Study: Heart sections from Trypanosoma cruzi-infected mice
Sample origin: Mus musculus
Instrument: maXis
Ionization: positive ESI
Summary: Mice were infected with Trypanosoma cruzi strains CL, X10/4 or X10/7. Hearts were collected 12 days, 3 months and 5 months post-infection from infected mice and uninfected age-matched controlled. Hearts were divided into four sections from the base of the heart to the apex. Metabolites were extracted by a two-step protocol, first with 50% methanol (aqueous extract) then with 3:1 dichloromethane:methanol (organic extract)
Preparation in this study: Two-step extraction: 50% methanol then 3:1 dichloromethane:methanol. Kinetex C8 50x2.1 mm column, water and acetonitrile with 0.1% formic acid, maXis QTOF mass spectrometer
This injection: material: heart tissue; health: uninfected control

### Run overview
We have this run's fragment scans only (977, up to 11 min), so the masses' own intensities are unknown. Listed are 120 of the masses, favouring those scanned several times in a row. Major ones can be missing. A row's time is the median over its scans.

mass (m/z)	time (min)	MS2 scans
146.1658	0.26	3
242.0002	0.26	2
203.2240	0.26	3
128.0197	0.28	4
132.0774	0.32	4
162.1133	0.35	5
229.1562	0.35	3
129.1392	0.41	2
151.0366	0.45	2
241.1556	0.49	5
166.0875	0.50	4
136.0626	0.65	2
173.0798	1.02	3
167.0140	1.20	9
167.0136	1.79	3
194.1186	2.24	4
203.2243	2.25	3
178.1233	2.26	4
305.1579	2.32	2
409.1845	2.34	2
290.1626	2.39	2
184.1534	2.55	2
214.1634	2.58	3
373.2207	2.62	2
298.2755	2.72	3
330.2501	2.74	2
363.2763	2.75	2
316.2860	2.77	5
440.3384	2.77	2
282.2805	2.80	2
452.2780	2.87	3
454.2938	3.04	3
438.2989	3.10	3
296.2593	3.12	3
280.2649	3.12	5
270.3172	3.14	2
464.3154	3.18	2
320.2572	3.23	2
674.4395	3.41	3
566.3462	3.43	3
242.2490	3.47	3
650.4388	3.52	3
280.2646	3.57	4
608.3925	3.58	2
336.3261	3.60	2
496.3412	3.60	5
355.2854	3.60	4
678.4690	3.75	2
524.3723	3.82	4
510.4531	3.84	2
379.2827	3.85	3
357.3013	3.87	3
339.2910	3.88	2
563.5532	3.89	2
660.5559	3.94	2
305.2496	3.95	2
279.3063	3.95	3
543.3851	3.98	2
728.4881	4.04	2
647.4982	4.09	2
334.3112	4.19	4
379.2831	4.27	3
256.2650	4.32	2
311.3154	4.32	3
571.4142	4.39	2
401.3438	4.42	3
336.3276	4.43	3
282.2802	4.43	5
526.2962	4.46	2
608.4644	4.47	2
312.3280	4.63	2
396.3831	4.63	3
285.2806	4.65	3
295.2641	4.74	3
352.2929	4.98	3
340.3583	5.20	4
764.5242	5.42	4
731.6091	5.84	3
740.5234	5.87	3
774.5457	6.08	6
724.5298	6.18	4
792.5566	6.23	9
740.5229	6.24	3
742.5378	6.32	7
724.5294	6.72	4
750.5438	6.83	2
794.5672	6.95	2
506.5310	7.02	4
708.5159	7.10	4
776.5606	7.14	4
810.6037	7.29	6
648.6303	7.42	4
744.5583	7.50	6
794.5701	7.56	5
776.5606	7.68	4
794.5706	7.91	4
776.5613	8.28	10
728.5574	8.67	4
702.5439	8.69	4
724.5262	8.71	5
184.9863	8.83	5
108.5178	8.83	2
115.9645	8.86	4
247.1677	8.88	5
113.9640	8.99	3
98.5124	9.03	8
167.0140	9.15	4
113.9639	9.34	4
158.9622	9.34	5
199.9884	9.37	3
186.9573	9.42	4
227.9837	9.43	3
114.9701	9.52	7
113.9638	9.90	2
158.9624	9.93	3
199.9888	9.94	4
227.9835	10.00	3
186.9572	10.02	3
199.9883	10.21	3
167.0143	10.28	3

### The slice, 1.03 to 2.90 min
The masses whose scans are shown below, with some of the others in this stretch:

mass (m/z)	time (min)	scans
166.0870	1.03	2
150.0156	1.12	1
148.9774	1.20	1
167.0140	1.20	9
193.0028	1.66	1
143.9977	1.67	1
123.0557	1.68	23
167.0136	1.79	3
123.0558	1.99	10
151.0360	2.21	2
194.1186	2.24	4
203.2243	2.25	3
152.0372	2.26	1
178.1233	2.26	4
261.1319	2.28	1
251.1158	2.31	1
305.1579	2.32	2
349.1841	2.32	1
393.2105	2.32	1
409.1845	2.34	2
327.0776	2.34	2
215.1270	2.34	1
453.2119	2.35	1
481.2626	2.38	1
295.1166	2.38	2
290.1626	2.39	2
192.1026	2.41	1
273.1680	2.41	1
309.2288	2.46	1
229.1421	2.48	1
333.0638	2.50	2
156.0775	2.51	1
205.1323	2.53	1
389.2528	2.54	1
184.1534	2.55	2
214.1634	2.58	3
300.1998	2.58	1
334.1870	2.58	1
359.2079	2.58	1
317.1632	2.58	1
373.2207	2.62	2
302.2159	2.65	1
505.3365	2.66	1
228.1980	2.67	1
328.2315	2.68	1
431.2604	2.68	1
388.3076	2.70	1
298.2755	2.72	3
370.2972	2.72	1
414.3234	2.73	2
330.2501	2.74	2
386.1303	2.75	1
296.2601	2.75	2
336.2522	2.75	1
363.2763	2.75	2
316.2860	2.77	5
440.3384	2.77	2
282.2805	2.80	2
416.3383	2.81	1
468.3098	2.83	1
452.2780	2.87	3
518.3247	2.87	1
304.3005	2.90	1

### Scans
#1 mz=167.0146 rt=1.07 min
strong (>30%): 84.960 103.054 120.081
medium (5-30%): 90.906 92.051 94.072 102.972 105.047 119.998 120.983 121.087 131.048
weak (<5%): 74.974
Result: Reads as inorganic or metal-containing ion.

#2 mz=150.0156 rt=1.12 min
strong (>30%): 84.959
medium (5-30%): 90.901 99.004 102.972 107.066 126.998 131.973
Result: Reads as inorganic or metal-containing ion. This scan alone may not settle the call.

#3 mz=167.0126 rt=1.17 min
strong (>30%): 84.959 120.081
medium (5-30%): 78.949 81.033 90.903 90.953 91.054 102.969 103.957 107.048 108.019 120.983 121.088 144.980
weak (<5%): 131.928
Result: Probably not a sample metabolite as such: calcium adduct ion, CaC5H7N2O2+. This scan alone may not settle the call.

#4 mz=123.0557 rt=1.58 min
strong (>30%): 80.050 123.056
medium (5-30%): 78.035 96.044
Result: [M+H]+ of C6H6N2O, probably Nicotinamide, NC(=O)c1cccnc1. Likely class: Pyridines and derivatives.
Possible structures for C6H6N2O [M+H]+ (probability): Nicotinamide, NC(=O)c1cccnc1: 90%; not listed: 10%
Peak assignments: 78.035 C5H4N+; 80.050 C5H6N+; 96.044 C5H6NO+; 123.056 precursor

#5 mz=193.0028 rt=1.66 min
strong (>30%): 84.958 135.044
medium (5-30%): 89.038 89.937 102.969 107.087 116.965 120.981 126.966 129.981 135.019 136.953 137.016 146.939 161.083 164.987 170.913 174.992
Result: Reads as inorganic or metal-containing ion.

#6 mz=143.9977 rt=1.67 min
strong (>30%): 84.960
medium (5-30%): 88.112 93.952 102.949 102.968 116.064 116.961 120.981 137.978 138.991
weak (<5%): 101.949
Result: Reads as inorganic or metal-containing ion.

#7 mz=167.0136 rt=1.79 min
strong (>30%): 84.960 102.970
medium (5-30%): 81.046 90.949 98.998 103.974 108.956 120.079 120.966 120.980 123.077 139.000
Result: Probably not a sample metabolite as such: calcium adduct ion, CaC5H7N2O2+.

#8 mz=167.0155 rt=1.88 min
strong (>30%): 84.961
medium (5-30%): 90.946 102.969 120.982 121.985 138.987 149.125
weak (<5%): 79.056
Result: Reads as inorganic or metal-containing ion.

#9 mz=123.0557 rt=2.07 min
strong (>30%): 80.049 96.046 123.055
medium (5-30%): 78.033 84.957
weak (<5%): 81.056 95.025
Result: [M+H]+ of C6H6N2O, probably Nicotinamide, NC(=O)c1cccnc1. Likely class: Pyridines and derivatives.
Possible structures for C6H6N2O [M+H]+ (probability): Nicotinamide, NC(=O)c1cccnc1: 90%; not listed: 10%
Peak assignments: 80.049 C5H6N+; 123.055 precursor

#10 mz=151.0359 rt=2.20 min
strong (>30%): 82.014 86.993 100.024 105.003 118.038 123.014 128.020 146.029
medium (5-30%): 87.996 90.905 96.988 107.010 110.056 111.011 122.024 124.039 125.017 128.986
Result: Probably not a sample metabolite as such: magnesium adduct ion, MgC5H7N2O2+.

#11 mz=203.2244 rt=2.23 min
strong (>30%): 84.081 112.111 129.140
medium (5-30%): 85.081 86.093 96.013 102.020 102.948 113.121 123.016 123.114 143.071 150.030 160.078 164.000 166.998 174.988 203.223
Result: The ion is C10H27N4+. This scan alone may not settle the call. Some main peaks are unassigned, so the spectrum may be mixed.

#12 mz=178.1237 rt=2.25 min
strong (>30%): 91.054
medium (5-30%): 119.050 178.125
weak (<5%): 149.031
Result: The ion is C11H16NO+. This scan alone may not settle the call.
Possible structures for C11H16NO [M]+ (probability): (2-formylphenyl)methyl-trimethylazanium, C[N+](C)(C)Cc1ccccc1C=O: 18%; trimethyl(phenacyl)azanium, C[N+](C)(C)CC(=O)c1ccccc1: 16%; trimethyl-(4-methylbenzoyl)azanium, Cc1ccc(C(=O)[N+](C)(C)C)cc1: 10%; not listed: 56%
Peak assignments: 91.054 C7H7+; 119.050 C8H7O+

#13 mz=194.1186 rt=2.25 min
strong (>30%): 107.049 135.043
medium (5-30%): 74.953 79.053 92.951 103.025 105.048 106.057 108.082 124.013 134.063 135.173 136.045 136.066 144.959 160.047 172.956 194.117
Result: Likely formula C11H15NO2 ([M+H]+, ion C11H16NO2+). This scan alone may not settle the call.
Peak assignments: 107.049 C7H7O+; 108.082 C7H10N+; 135.043 C8H7O2+; 194.117 precursor

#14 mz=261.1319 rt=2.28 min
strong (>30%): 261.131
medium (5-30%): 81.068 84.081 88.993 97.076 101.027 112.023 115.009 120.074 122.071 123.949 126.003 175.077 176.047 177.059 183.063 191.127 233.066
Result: Losses from the precursor: C6H12O6 to 81.068. Low-mass fragments fit 97.076 C5H9N2+, 84.081 C5H10N+. Often a marker: 84.081 (lysine or pipecolate immonium); isomers are possible.

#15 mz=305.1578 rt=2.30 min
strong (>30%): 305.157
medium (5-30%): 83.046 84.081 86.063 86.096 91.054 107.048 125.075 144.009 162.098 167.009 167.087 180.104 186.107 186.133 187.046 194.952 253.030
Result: Low-mass fragments fit 91.054 C7H7+, 86.096 C5H12N+, 84.081 C5H10N+. Often a marker: 91.054 (benzyl or tropylium), 86.096 (leucine or isoleucine immonium), 84.081 (lysine or pipecolate immonium); isomers are possible.

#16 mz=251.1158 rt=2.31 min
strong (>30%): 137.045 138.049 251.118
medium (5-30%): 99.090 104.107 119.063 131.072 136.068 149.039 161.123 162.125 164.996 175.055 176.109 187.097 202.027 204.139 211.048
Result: Best ion formula, uncertain: C11H15N4O3+. This scan alone may not settle the call. Some main peaks are unassigned, so the spectrum may be mixed.

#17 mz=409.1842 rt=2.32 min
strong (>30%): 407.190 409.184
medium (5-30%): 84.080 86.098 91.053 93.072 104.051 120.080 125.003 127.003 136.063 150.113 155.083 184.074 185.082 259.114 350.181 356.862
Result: Low-mass fragments fit 150.113 C6H16NO3+, 127.003 C5H3O4+, 104.051 C7H6N+, 86.098 C5H12N+.

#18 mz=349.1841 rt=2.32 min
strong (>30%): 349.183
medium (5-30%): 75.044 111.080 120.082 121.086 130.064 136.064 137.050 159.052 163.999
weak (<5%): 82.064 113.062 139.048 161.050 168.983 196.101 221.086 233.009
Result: Low-mass fragments fit 121.086 C5H13O3+, 120.082 C8H10N+, 75.044 C3H7O2+. Often a marker: 120.082 (phenylalanine immonium); isomers are possible.

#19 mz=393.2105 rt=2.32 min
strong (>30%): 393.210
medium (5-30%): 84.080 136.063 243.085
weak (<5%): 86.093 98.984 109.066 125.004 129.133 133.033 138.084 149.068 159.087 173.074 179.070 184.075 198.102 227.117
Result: Low-mass fragments fit 109.066 C7H9O+, 84.080 C5H10N+. Often a marker: 84.080 (lysine or pipecolate immonium); isomers are possible.

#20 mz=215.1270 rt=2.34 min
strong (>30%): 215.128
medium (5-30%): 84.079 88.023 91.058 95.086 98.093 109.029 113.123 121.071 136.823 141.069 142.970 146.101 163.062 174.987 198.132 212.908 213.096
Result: Low-mass fragments fit 95.086 C7H11+.

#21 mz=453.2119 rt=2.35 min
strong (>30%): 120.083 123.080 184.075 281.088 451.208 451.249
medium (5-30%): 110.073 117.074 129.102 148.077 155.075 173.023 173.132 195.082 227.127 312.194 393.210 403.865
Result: Losses from the precursor: C2H8NO4P to 312.194.

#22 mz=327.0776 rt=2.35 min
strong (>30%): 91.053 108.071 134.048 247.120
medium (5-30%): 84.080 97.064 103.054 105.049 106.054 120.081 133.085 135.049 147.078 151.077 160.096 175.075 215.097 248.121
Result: Losses from the precursor: SO3 to 247.120. Low-mass fragments fit 120.081 C8H10N+, 103.054 C8H7+, 84.080 C5H10N+. Often a marker: 120.081 (phenylalanine immonium), 84.080 (lysine or pipecolate immonium); isomers are possible.

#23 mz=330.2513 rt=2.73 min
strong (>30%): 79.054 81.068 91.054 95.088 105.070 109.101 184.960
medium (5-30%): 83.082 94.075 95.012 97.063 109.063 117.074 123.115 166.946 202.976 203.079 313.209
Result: Low-mass fragments fit 109.101 C8H13+, 105.070 C8H9+, 95.012 C5H3O2+, 91.054 C7H7+, 79.054 C6H7+. Often a marker: 91.054 (benzyl or tropylium); isomers are possible.

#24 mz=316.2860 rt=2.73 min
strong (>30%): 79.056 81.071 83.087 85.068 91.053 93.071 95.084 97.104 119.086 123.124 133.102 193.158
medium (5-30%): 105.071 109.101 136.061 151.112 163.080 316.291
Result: The ion is C18H38NO3+. Some main peaks are unassigned, so the spectrum may be mixed.

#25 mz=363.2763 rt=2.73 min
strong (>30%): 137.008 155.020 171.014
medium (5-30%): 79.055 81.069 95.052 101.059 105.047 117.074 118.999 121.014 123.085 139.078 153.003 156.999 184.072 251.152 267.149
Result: Low-mass fragments fit 81.069 C6H9+.

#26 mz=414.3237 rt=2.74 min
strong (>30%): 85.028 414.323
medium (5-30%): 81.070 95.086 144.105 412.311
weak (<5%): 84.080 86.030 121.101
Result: Best ion formula, uncertain: C23H44NO5+.
Peak assignments: 81.070 C6H9+; 84.080 C5H10N+; 85.028 C4H5O2+; 95.086 C7H11+; 121.101 C9H13+; 414.323 precursor

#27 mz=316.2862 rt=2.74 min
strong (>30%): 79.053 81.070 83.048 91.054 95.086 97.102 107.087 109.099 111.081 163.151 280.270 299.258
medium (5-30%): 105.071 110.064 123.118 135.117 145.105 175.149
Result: Best ion formula, uncertain: C18H38NO3+.

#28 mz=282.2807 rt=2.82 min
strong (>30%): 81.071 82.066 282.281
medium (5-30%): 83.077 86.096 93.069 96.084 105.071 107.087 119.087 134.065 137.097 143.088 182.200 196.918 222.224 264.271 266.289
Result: The ion is C18H36NO+. This scan alone may not settle the call.

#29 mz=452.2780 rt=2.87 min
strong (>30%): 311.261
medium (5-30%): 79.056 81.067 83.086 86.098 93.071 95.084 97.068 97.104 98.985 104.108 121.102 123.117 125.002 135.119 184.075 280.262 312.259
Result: The ion is C21H43NO7P+.

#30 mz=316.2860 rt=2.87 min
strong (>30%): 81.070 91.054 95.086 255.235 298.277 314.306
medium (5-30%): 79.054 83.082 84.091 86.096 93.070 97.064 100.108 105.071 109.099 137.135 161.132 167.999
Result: Best ion formula, uncertain: C18H38NO3+.

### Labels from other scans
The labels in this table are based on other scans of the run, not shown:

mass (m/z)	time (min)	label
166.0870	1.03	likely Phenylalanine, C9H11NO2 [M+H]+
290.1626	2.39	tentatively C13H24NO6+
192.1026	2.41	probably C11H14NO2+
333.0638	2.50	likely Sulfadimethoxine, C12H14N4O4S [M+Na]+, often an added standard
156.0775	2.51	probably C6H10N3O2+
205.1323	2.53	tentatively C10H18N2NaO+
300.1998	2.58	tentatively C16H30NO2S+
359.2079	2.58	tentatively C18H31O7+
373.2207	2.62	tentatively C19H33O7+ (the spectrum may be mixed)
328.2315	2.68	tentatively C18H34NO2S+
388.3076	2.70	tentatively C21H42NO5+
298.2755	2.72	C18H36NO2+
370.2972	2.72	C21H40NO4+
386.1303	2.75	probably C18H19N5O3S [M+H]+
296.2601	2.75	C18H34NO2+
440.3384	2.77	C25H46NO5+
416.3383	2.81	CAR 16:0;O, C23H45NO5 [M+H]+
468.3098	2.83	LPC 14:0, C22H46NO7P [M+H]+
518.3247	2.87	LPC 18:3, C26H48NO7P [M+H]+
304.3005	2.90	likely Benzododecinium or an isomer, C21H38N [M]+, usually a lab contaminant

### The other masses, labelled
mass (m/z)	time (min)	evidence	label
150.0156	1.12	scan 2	probably an inorganic or metal-containing ion
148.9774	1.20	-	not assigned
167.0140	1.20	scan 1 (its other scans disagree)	probably an inorganic or metal-containing ion
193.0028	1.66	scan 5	probably an inorganic or metal-containing ion
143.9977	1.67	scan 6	probably an inorganic or metal-containing ion
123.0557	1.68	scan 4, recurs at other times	likely Nicotinamide, C6H6N2O [M+H]+ (perhaps background, or a peak's tail)
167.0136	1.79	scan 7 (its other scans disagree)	probably a calcium adduct ion
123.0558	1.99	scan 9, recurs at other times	likely Nicotinamide, C6H6N2O [M+H]+ (perhaps background, or a peak's tail)
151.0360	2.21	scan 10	probably a magnesium adduct ion
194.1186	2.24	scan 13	probably C11H15NO2 [M+H]+
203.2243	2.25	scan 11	probably C10H27N4+ (the spectrum may be mixed)
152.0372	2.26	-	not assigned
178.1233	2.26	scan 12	probably C11H16NO+
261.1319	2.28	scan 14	not assigned
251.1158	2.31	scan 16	tentatively C11H15N4O3+ (the spectrum may be mixed)
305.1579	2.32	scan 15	not assigned
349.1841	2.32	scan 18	not assigned
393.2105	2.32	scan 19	not assigned
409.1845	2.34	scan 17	not assigned
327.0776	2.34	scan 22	not assigned
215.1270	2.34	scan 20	not assigned
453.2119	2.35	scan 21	not assigned
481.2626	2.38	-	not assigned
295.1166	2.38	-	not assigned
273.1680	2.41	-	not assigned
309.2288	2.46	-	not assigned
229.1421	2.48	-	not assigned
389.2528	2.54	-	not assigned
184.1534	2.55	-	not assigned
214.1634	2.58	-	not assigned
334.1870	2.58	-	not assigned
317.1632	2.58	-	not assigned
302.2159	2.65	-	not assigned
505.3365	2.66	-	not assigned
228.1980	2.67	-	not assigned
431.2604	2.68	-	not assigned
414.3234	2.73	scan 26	tentatively C23H44NO5+
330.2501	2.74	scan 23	not assigned
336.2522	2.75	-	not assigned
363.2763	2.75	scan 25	not assigned
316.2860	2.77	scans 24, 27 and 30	probably C18H38NO3+ (the spectrum may be mixed)
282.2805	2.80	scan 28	probably C18H36NO+
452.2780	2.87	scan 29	probably C21H43NO7P+